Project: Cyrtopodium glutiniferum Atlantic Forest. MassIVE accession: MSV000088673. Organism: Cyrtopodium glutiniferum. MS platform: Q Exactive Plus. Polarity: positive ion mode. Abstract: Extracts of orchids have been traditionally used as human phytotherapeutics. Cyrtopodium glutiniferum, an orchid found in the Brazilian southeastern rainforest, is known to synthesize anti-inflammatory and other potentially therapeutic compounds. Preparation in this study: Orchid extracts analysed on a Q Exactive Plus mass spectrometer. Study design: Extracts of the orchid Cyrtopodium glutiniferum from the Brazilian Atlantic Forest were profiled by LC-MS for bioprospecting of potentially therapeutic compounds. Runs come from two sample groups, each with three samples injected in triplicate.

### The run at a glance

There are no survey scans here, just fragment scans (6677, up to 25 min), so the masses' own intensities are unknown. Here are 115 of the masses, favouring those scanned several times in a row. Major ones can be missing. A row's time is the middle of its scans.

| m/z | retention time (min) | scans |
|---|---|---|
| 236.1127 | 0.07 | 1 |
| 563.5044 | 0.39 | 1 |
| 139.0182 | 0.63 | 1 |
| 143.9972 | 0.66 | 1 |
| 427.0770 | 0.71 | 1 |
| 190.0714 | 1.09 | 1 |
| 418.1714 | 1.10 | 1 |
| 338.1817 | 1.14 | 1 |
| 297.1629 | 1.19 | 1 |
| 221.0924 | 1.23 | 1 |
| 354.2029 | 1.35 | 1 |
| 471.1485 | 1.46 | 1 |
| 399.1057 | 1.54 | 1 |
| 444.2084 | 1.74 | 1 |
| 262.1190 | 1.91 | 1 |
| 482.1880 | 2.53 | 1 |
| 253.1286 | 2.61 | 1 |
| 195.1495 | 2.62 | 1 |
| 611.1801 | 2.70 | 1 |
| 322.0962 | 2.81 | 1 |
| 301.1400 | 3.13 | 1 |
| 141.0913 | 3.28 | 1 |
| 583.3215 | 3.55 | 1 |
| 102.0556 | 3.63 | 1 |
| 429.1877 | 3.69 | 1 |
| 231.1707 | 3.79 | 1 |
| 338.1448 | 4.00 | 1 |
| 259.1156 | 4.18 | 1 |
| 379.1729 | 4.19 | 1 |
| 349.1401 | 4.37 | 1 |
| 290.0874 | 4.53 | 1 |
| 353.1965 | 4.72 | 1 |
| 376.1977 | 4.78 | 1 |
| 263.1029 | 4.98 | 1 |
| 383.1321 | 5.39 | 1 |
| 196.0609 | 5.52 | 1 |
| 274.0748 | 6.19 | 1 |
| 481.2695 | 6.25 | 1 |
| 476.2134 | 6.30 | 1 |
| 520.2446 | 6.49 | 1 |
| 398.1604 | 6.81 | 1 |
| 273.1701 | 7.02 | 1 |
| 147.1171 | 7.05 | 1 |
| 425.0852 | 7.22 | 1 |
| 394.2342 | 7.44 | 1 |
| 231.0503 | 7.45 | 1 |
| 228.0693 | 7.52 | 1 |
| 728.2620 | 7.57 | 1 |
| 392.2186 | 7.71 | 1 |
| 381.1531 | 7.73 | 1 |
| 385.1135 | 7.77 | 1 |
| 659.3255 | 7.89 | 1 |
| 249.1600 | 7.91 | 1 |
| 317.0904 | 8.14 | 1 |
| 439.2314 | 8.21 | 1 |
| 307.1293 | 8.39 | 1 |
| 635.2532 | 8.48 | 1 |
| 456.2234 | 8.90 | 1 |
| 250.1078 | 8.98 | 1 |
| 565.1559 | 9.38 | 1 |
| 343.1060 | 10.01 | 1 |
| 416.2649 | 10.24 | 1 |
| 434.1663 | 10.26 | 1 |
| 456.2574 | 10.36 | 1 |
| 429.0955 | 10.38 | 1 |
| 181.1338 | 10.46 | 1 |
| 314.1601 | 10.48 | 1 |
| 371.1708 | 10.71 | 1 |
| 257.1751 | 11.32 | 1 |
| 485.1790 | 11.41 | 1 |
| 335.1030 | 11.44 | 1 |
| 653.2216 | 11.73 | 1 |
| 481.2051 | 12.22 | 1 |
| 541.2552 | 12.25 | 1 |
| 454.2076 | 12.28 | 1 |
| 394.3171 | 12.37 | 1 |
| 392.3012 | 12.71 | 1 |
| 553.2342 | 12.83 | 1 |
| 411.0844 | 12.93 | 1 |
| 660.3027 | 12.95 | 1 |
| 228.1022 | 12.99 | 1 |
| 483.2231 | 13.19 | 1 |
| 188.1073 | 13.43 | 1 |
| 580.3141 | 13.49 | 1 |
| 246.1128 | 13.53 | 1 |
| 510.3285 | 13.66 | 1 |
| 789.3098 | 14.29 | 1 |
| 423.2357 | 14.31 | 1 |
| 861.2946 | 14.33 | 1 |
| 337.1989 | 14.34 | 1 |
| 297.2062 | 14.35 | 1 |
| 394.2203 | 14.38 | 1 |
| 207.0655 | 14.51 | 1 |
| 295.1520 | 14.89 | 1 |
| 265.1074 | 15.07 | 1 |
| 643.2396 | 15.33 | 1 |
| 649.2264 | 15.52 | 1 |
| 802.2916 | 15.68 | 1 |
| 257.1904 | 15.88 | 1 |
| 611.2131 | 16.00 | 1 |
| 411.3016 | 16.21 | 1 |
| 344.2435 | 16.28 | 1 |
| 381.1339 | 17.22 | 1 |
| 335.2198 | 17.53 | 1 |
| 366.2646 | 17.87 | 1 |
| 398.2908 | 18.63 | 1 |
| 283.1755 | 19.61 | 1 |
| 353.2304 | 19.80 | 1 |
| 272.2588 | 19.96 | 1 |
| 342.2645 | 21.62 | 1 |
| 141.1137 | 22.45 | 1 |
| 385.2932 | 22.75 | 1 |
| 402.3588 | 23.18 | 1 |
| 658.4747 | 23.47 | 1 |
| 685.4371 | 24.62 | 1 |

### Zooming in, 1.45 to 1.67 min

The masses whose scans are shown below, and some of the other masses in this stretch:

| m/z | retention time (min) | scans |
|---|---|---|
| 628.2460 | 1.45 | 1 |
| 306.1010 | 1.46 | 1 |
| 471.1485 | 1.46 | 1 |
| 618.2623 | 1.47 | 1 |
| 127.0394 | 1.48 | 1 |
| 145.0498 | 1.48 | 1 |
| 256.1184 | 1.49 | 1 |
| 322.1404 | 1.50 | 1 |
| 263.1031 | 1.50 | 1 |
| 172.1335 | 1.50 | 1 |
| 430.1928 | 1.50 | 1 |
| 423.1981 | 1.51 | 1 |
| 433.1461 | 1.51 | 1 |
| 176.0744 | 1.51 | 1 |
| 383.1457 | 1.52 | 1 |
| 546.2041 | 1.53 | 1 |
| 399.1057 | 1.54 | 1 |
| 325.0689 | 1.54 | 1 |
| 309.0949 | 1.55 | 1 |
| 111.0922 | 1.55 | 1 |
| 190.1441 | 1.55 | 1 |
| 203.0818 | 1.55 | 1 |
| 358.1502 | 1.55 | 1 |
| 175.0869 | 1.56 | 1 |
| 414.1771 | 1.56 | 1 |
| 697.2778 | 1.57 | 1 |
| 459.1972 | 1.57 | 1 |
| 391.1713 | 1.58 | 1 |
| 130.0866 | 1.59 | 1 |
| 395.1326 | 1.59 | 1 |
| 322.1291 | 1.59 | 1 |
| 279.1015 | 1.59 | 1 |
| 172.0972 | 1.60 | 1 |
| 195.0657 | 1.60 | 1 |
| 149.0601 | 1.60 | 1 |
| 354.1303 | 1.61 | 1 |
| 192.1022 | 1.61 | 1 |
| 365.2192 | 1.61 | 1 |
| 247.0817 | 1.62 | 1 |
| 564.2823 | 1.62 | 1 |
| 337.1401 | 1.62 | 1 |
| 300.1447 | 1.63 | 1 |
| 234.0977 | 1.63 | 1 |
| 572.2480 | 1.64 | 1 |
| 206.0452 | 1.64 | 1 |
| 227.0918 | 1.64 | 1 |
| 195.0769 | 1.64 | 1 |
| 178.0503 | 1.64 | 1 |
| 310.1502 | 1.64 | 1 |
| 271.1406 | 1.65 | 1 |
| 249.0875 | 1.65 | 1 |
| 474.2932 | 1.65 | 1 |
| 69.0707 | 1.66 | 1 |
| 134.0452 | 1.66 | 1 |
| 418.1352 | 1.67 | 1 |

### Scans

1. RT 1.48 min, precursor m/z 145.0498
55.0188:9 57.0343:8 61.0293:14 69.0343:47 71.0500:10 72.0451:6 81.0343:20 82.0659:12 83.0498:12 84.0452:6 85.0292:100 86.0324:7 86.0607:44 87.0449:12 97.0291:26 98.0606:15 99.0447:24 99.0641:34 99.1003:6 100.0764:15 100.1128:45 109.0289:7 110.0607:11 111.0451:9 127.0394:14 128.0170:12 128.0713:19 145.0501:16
Composition C6H9O4+; not identified further. This scan alone may not settle the call. Estimated probability 0.97.
Peak assignments:
55.0188 C3H3O+ (loss of C3H6O3)
57.0343 C3H5O+ (loss of C3H4O3)
61.0293 C2H5O2+ (loss of C4H4O2)
69.0343 C4H5O+ (loss of C2H4O3)
71.0500 C4H7O+ (loss of C2H2O3)
81.0343 C5H5O+ (loss of CH2O2 + H2O)
83.0498 C5H7O+ (loss of CH2O3)
85.0292 C4H5O2+ (loss of C2H4O2)
87.0449 C4H7O2+ (loss of C2H2O2)
97.0291 C5H5O2+ (loss of CH4O2)
99.0447 C5H7O2+ (loss of CH2O2)
109.0289 C6H5O2+ (loss of 2 H2O)
127.0394 C6H7O3+ (loss of H2O)
145.0501 C6H9O4+ (precursor)

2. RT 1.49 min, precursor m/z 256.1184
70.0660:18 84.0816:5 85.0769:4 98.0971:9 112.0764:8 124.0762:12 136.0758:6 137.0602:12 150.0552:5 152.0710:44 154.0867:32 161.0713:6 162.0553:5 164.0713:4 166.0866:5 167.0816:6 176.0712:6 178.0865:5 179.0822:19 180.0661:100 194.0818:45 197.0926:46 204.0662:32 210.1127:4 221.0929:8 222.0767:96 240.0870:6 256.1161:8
Likely formula C12H17NO5 ([M+H]+, ion C12H18NO5+). Estimated probability 0.94.
Peak assignments:
70.0660 C4H8N+
84.0816 C5H10N+
98.0971 C6H12N+
112.0764 C6H10NO+
124.0762 C7H10NO+
136.0758 C8H10NO+
137.0602 C8H9O2+
150.0552 C8H8NO2+
152.0710 C8H10NO2+
154.0867 C8H12NO2+
162.0553 C9H8NO2+
164.0713 C9H10NO2+ (loss of C3H8O3)
166.0866 C9H12NO2+ (loss of C3H6O3)
176.0712 C10H10NO2+
178.0865 C10H12NO2+ (loss of C2H6O3)
180.0661 C9H10NO3+ (loss of C3H8O2)
194.0818 C10H12NO3+ (loss of C2H6O2)
204.0662 C11H10NO3+
210.1127 C11H16NO3+ (loss of CH2O2)
222.0767 C11H12NO4+
240.0870 C11H14NO5+ (loss of CH4)

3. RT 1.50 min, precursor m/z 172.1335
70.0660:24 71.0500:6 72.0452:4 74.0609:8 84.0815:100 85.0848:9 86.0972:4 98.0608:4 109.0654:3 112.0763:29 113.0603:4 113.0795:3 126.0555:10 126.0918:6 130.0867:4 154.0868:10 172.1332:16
Likely formula C9H17NO2 ([M+H]+, ion C9H18NO2+). Estimated probability 0.86.
Peak assignments:
70.0660 C4H8N+
71.0500 C4H7O+
74.0609 C3H8NO+ (loss of C6H10O)
84.0815 C5H10N+ (loss of C4H8O2)
98.0608 C5H8NO+ (loss of C4H10O)
112.0763 C6H10NO+ (loss of C3H8O)
126.0918 C7H12NO+ (loss of C2H6O)
130.0867 C6H12NO2+ (loss of C3H6)
172.1332 C9H18NO2+ (precursor)

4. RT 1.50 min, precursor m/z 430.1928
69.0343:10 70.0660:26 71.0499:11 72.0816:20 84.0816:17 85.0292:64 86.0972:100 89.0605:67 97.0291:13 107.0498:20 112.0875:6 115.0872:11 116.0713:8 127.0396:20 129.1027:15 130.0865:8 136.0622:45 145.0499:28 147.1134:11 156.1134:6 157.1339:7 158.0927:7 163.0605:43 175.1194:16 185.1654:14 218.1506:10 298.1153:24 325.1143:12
Composition C16H32NO12+; not identified further. Estimated probability 0.99.
Peak assignments:
69.0343 C4H5O+
71.0499 C4H7O+
85.0292 C4H5O2+
89.0605 C4H9O2+
97.0291 C5H5O2+
107.0498 C7H7O+
127.0396 C6H7O3+
145.0499 C6H9O4+
163.0605 C6H11O5+
298.1153 C10H20NO9+
325.1143 C12H21O10+

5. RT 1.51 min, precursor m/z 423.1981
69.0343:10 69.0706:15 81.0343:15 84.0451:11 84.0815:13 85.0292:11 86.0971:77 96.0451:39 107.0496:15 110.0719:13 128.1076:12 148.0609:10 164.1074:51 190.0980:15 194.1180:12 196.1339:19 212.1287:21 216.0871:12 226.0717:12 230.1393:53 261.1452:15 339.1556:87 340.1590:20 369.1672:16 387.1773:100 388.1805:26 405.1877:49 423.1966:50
Likely formula C17H30N2O10 ([M+H]+, ion C17H31N2O10+). Estimated probability 0.93. Likely class: Carboxylic acids and derivatives.
Peak assignments:
69.0343 C4H5O+
69.0706 C5H9+
81.0343 C5H5O+
84.0451 C4H6NO+
84.0815 C5H10N+
85.0292 C4H5O2+
86.0971 C5H12N+
96.0451 C5H6NO+
107.0496 C7H7O+
128.1076 C7H14NO+
148.0609 C5H10NO4+
164.1074 C10H14NO+
194.1180 C11H16NO2+
196.1339 C11H18NO2+
212.1287 C11H18NO3+
216.0871 C9H14NO5+
226.0717 C10H12NO5+
230.1393 C11H20NO4+
261.1452 C11H21N2O5+
369.1672 C17H25N2O7+ (loss of 3 H2O)
387.1773 C17H27N2O8+ (loss of 2 H2O)
423.1966 C17H31N2O10+ (precursor)
Ranked candidates for C17H30N2O10 [M+H]+:
N-Fructosyl isoleucylglutamate, CCC(C)C(NCC1(O)OCC(O)C(O)C1O)C(=O)NC(CCC(=O)O)C(=O)O: 14%
CC(C)CC(NCC(=O)C(O)C(O)C(O)CO)C(=O)NC(CCC(=O)O)C(=O)O (in silico): 10%
not listed: 76%

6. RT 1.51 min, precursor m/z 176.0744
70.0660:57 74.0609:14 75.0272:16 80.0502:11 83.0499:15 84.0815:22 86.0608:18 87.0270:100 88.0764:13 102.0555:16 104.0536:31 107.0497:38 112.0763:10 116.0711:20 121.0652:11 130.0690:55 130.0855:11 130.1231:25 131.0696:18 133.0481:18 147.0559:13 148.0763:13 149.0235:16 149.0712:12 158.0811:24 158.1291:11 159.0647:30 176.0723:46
Tentative composition C7H14NO2S+. Estimated probability 0.78.
Peak assignments:
70.0660 C4H8N+
74.0609 C3H8NO+
75.0272 C3H7S+
80.0502 C5H6N+
83.0499 C5H7O+ (loss of C2H7NOS)
84.0815 C5H10N+ (loss of C2H4O2S)
86.0608 C4H8NO+ (loss of C3H6OS)
87.0270 C4H7S+ (loss of C3H7NO2)
88.0764 C4H10NO+ (loss of C3H4OS)
102.0555 C4H8NO2+ (loss of C3H6S)
104.0536 C4H10NS+ (loss of C3H4O2)
107.0497 C7H7O+
112.0763 C6H10NO+ (loss of CH4OS)
116.0711 C5H10NO2+ (loss of C2H4S)
130.0690 C6H12NS+ (loss of CH2O2)

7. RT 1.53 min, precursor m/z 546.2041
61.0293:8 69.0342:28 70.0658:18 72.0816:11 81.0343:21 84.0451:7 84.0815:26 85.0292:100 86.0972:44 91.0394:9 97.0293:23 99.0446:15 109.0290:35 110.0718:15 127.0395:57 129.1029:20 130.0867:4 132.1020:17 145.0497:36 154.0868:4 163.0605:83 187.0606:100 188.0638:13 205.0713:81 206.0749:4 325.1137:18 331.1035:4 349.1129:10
Composition C20H36NO16+; not identified further. Estimated probability 0.99.
Peak assignments:
61.0293 C2H5O2+
69.0342 C4H5O+
81.0343 C5H5O+
85.0292 C4H5O2+
91.0394 C3H7O3+
97.0293 C5H5O2+
99.0446 C5H7O2+
109.0290 C6H5O2+
127.0395 C6H7O3+
145.0497 C6H9O4+
154.0868 C8H12NO2+
163.0605 C6H11O5+
187.0606 C8H11O5+
205.0713 C8H13O6+
325.1137 C12H21O10+

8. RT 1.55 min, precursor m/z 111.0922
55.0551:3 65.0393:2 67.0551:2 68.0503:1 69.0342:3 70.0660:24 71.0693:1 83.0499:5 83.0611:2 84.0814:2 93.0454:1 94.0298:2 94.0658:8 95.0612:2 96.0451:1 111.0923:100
Composition C6H11N2+; not identified further. Estimated probability 1.00.
Peak assignments:
55.0551 C4H7+ (loss of C2H4N2)
65.0393 C5H5+ (loss of CH6N2)
67.0551 C5H7+ (loss of CH4N2)
68.0503 C4H6N+ (loss of C2H5N)
70.0660 C4H8N+ (loss of C2H3N)
83.0611 C4H7N2+ (loss of C2H4)
84.0814 C5H10N+ (loss of HCN)
94.0658 C6H8N+ (loss of NH3)
95.0612 C5H7N2+ (loss of CH4)
111.0923 C6H11N2+ (precursor)

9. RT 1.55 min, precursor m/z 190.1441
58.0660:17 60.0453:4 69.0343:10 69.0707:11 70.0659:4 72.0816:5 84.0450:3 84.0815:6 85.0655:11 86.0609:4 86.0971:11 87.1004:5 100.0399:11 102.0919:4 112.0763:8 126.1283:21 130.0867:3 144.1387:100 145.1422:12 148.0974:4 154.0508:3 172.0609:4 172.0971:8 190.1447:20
Likely formula C9H19NO3 ([M+H]+, ion C9H20NO3+). Estimated probability 0.98.
Peak assignments:
58.0660 C3H8N+
60.0453 C2H6NO+
69.0343 C4H5O+
69.0707 C5H9+
72.0816 C4H10N+
84.0815 C5H10N+
85.0655 C5H9O+
86.0609 C4H8NO+
86.0971 C5H12N+
100.0399 C4H6NO2+
112.0763 C6H10NO+
126.1283 C8H16N+ (loss of CH2O2 + H2O)
144.1387 C8H18NO+ (loss of CH2O2)
190.1447 C9H20NO3+ (precursor)
Ranked candidates for C9H19NO3 [M+H]+:
CCC(C)C(NC(C)CO)C(=O)O: 10%
not listed: 90%

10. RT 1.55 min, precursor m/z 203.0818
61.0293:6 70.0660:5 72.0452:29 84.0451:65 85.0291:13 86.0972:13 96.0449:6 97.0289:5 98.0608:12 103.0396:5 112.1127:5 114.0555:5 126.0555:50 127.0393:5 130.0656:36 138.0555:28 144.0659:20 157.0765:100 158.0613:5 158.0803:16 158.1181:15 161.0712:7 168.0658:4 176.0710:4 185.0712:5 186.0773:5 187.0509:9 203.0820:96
Composition C11H11N2O2+; not identified further. Estimated probability 1.00.
Peak assignments:
61.0293 C2H5O2+
72.0452 C3H6NO+
84.0451 C4H6NO+
85.0291 C4H5O2+
96.0449 C5H6NO+
97.0289 C5H5O2+
98.0608 C5H8NO+
114.0555 C5H8NO2+ (loss of C6H3N)
126.0555 C6H8NO2+ (loss of C5H3N)
130.0656 C9H8N+ (loss of C2H3NO2)
138.0555 C7H8NO2+ (loss of C4H3N)
157.0765 C10H9N2+ (loss of CH2O2)
158.0613 C10H8NO+ (loss of CH3NO)
161.0712 C9H9N2O+ (loss of C2H2O)
176.0710 C10H10NO2+ (loss of HCN)
185.0712 C11H9N2O+ (loss of H2O)
187.0509 C10H7N2O2+ (loss of CH4)
203.0820 C11H11N2O2+ (precursor)

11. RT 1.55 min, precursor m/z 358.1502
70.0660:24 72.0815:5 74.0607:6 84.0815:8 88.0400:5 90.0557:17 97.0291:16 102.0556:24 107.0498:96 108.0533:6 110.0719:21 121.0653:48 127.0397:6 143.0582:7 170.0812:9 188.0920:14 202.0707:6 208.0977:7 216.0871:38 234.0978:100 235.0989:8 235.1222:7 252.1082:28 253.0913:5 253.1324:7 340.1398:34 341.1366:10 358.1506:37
Composition C16H24NO8+; not identified further. Estimated probability 0.99.
Peak assignments:
70.0660 C4H8N+
72.0815 C4H10N+
74.0607 C3H8NO+
84.0815 C5H10N+
88.0400 C3H6NO2+
90.0557 C3H8NO2+
97.0291 C5H5O2+
102.0556 C4H8NO2+
107.0498 C7H7O+
121.0653 C8H9O+
127.0397 C6H7O3+
170.0812 C8H12NO3+
188.0920 C8H14NO4+
208.0977 C11H14NO3+
216.0871 C9H14NO5+
234.0978 C9H16NO6+
252.1082 C9H18NO7+
358.1506 C16H24NO8+ (precursor)

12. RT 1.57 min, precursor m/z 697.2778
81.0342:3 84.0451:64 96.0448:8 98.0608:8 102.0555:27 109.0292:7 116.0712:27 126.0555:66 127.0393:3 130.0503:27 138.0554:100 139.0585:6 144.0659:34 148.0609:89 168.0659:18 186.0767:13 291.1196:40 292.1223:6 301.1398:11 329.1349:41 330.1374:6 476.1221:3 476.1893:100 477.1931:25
Likely formula C27H44N4O17 ([M+H]+, ion C27H45N4O17+). Estimated probability 0.87.
Peak assignments:
84.0451 C4H6NO+
96.0448 C5H6NO+
98.0608 C5H8NO+
102.0555 C4H8NO2+
109.0292 C6H5O2+
116.0712 C5H10NO2+
126.0555 C6H8NO2+
130.0503 C5H8NO3+
138.0554 C7H8NO2+
144.0659 C6H10NO3+
148.0609 C5H10NO4+
168.0659 C8H10NO3+
186.0767 C8H12NO4+
291.1196 C11H19N2O7+
476.1893 C19H30N3O11+
Ranked candidates for C27H44N4O17 [M+H]+:
(NAG)(NAM)-Ae, CC(=O)NC1C(OC2C(CO)OC(O)C(NC(C)=O)C2OC(C)C(=O)NC(C)C(=O)NC(CCC(=O)O)C(=O)O)OC(CO)C(O)C1O: 47%
not listed: 53%

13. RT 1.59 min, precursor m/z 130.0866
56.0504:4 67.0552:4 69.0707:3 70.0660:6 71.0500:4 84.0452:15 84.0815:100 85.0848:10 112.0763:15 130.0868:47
Composition C6H12NO2+; not identified further. Estimated probability 1.00. Likely class: Carboxylic acids and derivatives.
Peak assignments:
70.0660 C4H8N+ (loss of C2H4O2)
84.0452 C4H6NO+ (loss of C2H6O)
84.0815 C5H10N+ (loss of CH2O2)
112.0763 C6H10NO+ (loss of H2O)
130.0868 C6H12NO2+ (precursor)

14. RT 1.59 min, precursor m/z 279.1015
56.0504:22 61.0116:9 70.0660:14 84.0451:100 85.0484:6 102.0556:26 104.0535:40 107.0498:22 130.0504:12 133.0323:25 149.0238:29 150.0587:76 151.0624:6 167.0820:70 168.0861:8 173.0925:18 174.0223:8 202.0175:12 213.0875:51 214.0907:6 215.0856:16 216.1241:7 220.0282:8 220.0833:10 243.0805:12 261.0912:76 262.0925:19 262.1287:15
Composition C10H19N2O5S+; not identified further. Estimated probability 1.00. Likely class: Carboxylic acids and derivatives.
Peak assignments:
56.0504 C3H6N+
61.0116 C2H5S+
70.0660 C4H8N+
84.0451 C4H6NO+
102.0556 C4H8NO2+
104.0535 C4H10NS+
107.0498 C7H7O+
130.0504 C5H8NO3+
133.0323 C5H9O2S+
149.0238 C8H5O3+
150.0587 C5H12NO2S+
167.0820 C8H11N2O2+
173.0925 C7H13N2O3+
174.0223 C6H8NO3S+
202.0175 C7H8NO4S+
213.0875 C9H13N2O4+
215.0856 C9H15N2O2S+ (loss of CH2O2 + H2O)
216.1241 C10H18NO4+ (loss of HNOS)
220.0282 C7H10NO5S+ (loss of C3H9N)
243.0805 C10H15N2O3S+ (loss of 2 H2O)
261.0912 C10H17N2O4S+ (loss of H2O)

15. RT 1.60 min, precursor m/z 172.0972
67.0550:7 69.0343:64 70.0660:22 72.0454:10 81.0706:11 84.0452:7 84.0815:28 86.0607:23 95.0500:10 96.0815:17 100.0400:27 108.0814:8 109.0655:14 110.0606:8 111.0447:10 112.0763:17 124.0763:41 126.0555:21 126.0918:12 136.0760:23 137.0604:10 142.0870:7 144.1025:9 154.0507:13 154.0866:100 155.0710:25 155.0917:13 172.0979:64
Composition C8H14NO3+; not identified further. Estimated probability 0.95.
Peak assignments:
67.0550 C5H7+
69.0343 C4H5O+
70.0660 C4H8N+
72.0454 C3H6NO+
81.0706 C6H9+ (loss of C2H5NO3)
84.0452 C4H6NO+ (loss of C4H8O2)
84.0815 C5H10N+ (loss of C3H4O3)
86.0607 C4H8NO+ (loss of C4H6O2)
95.0500 C6H7O+ (loss of C2H7NO2)
96.0815 C6H10N+ (loss of C2H4O3)
100.0400 C4H6NO2+ (loss of C4H8O)
108.0814 C7H10N+ (loss of CH2O2 + H2O)
109.0655 C7H9O+ (loss of CH5NO2)
110.0606 C6H8NO+ (loss of C2H6O2)
111.0447 C6H7O2+ (loss of C2H7NO)
112.0763 C6H10NO+ (loss of C2H4O2)
124.0763 C7H10NO+ (loss of CH4O2)
126.0555 C6H8NO2+ (loss of C2H6O)
126.0918 C7H12NO+ (loss of CH2O2)
136.0760 C8H10NO+ (loss of 2 H2O)
137.0604 C8H9O2+ (loss of H2O + NH3)
142.0870 C7H12NO2+ (loss of CH2O)
144.1025 C7H14NO2+ (loss of CO)
154.0866 C8H12NO2+ (loss of H2O)
155.0710 C8H11O3+ (loss of NH3)
172.0979 C8H14NO3+ (precursor)

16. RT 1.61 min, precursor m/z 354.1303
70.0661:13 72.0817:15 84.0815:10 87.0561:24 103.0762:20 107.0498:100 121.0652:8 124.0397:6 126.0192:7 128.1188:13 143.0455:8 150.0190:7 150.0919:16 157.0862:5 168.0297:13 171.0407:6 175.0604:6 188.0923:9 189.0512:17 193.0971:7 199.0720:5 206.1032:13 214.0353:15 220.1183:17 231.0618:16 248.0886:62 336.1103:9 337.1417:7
Likely formula C15H19N3O7 ([M+H]+, ion C15H20N3O7+). Estimated probability 0.96.
Peak assignments:
70.0661 C4H8N+
72.0817 C4H10N+
84.0815 C5H10N+
87.0561 C3H7N2O+
103.0762 C5H11O2+
107.0498 C7H7O+
121.0652 C8H9O+
124.0397 C6H6NO2+
126.0192 C5H4NO3+
128.1188 C6H14N3+
143.0455 C5H7N2O3+
150.0190 C7H4NO3+
150.0919 C9H12NO+
157.0862 C8H13O3+
168.0297 C7H6NO4+
171.0407 C6H7N2O4+
175.0604 C7H11O5+
188.0923 C8H14NO4+
189.0512 C6H9N2O5+
199.0720 C8H11N2O4+
206.1032 C8H16NO5+
214.0353 C8H8NO6+
231.0618 C8H11N2O6+
248.0886 C8H14N3O6+

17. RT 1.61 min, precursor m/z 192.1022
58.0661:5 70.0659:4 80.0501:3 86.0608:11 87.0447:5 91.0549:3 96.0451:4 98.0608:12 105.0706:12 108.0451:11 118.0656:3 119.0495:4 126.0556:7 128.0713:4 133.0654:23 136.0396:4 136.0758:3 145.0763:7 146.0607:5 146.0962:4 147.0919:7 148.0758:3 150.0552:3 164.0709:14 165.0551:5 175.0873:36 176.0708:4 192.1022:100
Composition C11H14NO2+; not identified further. Estimated probability 0.95.
Peak assignments:
58.0661 C3H8N+
70.0659 C4H8N+
80.0501 C5H6N+
86.0608 C4H8NO+
87.0447 C4H7O2+
91.0549 C7H7+
96.0451 C5H6NO+ (loss of C6H8O)
98.0608 C5H8NO+ (loss of C6H6O)
105.0706 C8H9+ (loss of C3H5NO2)
108.0451 C6H6NO+ (loss of C5H8O)
118.0656 C8H8N+ (loss of C3H6O2)
119.0495 C8H7O+ (loss of C3H7NO)
126.0556 C6H8NO2+ (loss of C5H6)
128.0713 C6H10NO2+ (loss of C5H4)
133.0654 C9H9O+ (loss of C2H5NO)
136.0396 C7H6NO2+ (loss of C4H8)
136.0758 C8H10NO+ (loss of C3H4O)
146.0607 C9H8NO+ (loss of C2H6O)
148.0758 C9H10NO+ (loss of C2H4O)
150.0552 C8H8NO2+ (loss of C3H6)
164.0709 C9H10NO2+ (loss of C2H4)
176.0708 C10H10NO2+ (loss of CH4)
192.1022 C11H14NO2+ (precursor)

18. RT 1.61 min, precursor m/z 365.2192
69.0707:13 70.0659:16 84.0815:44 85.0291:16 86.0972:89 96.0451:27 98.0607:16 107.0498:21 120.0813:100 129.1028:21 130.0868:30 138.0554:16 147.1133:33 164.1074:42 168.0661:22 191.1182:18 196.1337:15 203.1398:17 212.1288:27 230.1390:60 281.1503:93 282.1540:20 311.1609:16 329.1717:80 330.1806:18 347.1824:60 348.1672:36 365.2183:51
Likely formula C18H28N4O4 ([M+H]+, ion C18H29N4O4+). Estimated probability 0.71.
Peak assignments:
69.0707 C5H9+
70.0659 C4H8N+
84.0815 C5H10N+
85.0291 C4H5O2+
86.0972 C5H12N+
96.0451 C5H6NO+
98.0607 C5H8NO+
107.0498 C7H7O+
120.0813 C8H10N+
129.1028 C6H13N2O+
130.0868 C6H12NO2+
138.0554 C7H8NO2+
147.1133 C6H15N2O2+
164.1074 C10H14NO+
168.0661 C8H10NO3+
191.1182 C11H15N2O+
196.1337 C11H18NO2+
203.1398 C9H19N2O3+
212.1288 C11H18NO3+
281.1503 C14H21N2O4+ (loss of C4H8N2)
365.2183 C18H29N4O4+ (precursor)

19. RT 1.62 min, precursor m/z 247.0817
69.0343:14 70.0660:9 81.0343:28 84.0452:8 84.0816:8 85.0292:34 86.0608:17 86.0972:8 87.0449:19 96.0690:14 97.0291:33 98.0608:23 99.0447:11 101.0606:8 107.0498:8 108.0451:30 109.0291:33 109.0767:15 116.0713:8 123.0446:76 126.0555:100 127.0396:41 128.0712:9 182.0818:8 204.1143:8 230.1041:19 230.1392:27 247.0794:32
Tentative composition C10H15O7+. This spectrum alone may not be enough to confirm it. Estimated probability 0.72.
Peak assignments:
69.0343 C4H5O+
81.0343 C5H5O+
85.0292 C4H5O2+
87.0449 C4H7O2+
97.0291 C5H5O2+
99.0447 C5H7O2+
101.0606 C5H9O2+
107.0498 C7H7O+
109.0291 C6H5O2+
123.0446 C7H7O2+
127.0396 C6H7O3+

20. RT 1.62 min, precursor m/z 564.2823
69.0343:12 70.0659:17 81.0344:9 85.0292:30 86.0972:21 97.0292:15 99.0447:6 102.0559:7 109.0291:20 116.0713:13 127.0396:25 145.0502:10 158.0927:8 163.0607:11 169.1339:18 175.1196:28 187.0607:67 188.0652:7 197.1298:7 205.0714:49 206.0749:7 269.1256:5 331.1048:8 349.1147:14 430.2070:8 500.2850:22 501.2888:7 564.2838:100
By mass alone: 163.0607 C6H11O5+, 145.0502 C6H9O4+, 127.0396 C6H7O3+, 116.0713 C5H10NO2+, 109.0291 C6H5O2+, 102.0559 C4H8NO2+, 99.0447 C5H7O2+, 97.0292 C5H5O2+, 86.0972 C5H12N+, 85.0292 C4H5O2+, 81.0344 C5H5O+, 70.0659 C4H8N+, 69.0343 C4H5O+. Possible markers: 163.0607 (hexose oxonium), 86.0972 (leucine or isoleucine immonium), 70.0659 (proline immonium).

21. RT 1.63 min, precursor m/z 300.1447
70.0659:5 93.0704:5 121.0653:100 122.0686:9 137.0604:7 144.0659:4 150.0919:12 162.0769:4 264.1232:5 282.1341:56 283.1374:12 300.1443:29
Likely formula C14H21NO6 ([M+H]+, ion C14H22NO6+). Estimated probability 0.99.
Peak assignments:
70.0659 C4H8N+
93.0704 C7H9+
121.0653 C8H9O+
137.0604 C8H9O2+
144.0659 C6H10NO3+
150.0919 C9H12NO+
300.1443 C14H22NO6+ (precursor)
Ranked candidates for C14H21NO6 [M+H]+:
Oc1ccc(CCNCC2(O)OCC(O)C(O)C2O)cc1 (in silico): 6%
OCC1OC(O)(CNCCc2ccc(O)cc2)C(O)C1O (in silico): 5%
not listed: 89%

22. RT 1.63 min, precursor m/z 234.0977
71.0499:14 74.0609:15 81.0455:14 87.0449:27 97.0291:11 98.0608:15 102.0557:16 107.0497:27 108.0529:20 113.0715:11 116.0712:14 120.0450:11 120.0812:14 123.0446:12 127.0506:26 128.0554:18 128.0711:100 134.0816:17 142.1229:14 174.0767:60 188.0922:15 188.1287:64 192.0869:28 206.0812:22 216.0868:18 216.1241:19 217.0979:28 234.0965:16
Likely formula C9H15NO6 ([M+H]+, ion C9H16NO6+). Estimated probability 0.96.
Peak assignments:
71.0499 C4H7O+
74.0609 C3H8NO+
87.0449 C4H7O2+
97.0291 C5H5O2+
98.0608 C5H8NO+
102.0557 C4H8NO2+
107.0497 C7H7O+
116.0712 C5H10NO2+
120.0450 C7H6NO+
120.0812 C8H10N+
123.0446 C7H7O2+
128.0711 C6H10NO2+
134.0816 C5H12NO3+
174.0767 C7H12NO4+ (loss of C2H4O2)
188.0922 C8H14NO4+ (loss of CH2O2)
192.0869 C7H14NO5+ (loss of C2H2O)
234.0965 C9H16NO6+ (precursor)
Ranked candidates for C9H15NO6 [M+H]+:
CC(=O)OC(C)C(NC(C)C(=O)O)C(=O)O: 10%
2-[[(1S)-1-carboxyethyl]amino]hexanedioic acid, CC(NC(CCCC(=O)O)C(=O)O)C(=O)O: 6%
not listed: 84%

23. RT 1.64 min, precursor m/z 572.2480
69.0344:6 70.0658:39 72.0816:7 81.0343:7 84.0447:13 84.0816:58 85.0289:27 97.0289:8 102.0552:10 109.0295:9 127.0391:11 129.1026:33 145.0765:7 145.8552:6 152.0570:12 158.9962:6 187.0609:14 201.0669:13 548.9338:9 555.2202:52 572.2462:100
By mass alone: 145.0765 C9H9N2+, 129.1026 C6H13N2O+, 109.0295 C6H5O2+, 102.0552 C4H8NO2+, 97.0289 C5H5O2+, 85.0289 C4H5O2+, 84.0816 C5H10N+, 84.0447 C4H6NO+, 81.0343 C5H5O+, 72.0816 C4H10N+, 70.0658 C4H8N+, 69.0344 C4H5O+. Possible markers: 84.0816 (lysine or pipecolate immonium), 84.0447 (glutamate or glutamine fragment), 70.0658 (proline immonium).

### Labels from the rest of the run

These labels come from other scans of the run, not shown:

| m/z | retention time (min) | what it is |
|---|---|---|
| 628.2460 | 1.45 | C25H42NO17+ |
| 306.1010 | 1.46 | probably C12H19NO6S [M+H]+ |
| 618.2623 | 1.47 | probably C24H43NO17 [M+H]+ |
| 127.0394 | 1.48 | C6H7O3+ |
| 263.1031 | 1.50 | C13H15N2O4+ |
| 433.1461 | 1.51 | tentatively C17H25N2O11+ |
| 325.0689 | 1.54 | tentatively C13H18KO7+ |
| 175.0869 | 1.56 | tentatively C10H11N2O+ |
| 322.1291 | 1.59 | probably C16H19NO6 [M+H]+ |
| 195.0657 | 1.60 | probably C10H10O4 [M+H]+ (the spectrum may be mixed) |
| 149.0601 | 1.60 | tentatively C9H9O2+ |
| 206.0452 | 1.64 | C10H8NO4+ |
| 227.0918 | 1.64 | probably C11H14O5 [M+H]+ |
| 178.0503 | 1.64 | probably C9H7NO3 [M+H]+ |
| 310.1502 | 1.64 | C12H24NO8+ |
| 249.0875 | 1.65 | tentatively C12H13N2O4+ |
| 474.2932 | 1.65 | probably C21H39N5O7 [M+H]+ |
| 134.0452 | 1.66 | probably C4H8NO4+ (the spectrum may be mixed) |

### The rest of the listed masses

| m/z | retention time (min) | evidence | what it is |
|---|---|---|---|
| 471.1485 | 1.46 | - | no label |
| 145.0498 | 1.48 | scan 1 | probably C6H9O4+ |
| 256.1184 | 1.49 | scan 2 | probably C12H17NO5 [M+H]+ |
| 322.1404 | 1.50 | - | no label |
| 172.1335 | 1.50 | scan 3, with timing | probably [M+H-H2O]+ of the molecule that gives 190.1441 (C9H19NO3) |
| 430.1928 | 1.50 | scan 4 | C16H32NO12+ |
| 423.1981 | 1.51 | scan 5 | probably C17H30N2O10 [M+H]+ |
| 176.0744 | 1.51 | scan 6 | tentatively C7H14NO2S+ |
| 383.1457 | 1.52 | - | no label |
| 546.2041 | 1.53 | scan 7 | C20H36NO16+ |
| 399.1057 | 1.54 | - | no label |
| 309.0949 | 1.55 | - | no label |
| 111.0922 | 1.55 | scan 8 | C6H11N2+ |
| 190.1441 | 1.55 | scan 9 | probably C9H19NO3 [M+H]+ |
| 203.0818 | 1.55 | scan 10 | C11H11N2O2+ |
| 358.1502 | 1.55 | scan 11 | C16H24NO8+ |
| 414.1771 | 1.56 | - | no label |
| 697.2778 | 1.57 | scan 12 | probably C27H44N4O17 [M+H]+ |
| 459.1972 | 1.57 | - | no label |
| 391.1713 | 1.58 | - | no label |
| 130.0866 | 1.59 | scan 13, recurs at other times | C6H12NO2+ (perhaps background, or a peak's tail) |
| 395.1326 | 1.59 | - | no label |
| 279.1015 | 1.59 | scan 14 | C10H19N2O5S+ |
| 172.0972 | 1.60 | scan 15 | C8H14NO3+ |
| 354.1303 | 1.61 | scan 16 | probably C15H19N3O7 [M+H]+ |
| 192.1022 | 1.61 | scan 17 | C11H14NO2+ |
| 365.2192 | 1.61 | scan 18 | probably C18H28N4O4 [M+H]+ |
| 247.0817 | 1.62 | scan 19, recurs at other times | tentatively C10H15O7+ (perhaps background, or a peak's tail) |
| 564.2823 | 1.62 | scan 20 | no label |
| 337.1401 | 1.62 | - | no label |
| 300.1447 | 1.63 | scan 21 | probably C14H21NO6 [M+H]+ |
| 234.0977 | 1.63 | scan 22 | probably C9H15NO6 [M+H]+ |
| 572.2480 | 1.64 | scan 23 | no label |
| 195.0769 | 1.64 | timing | probably [M+NH4]+ of the molecule that gives 178.0503 (C9H7NO3) |
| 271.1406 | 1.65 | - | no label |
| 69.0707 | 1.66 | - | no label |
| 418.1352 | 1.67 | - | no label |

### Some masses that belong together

- At 1.55 min, 2 masses probably come from one molecule, C9H19NO3: 190.1441 [M+H]+ and 172.1335 [M+H-H2O]+.
- At 1.64 min, 2 masses probably come from one molecule, C9H7NO3: 178.0503 [M+H]+ and 195.0769 [M+NH4]+.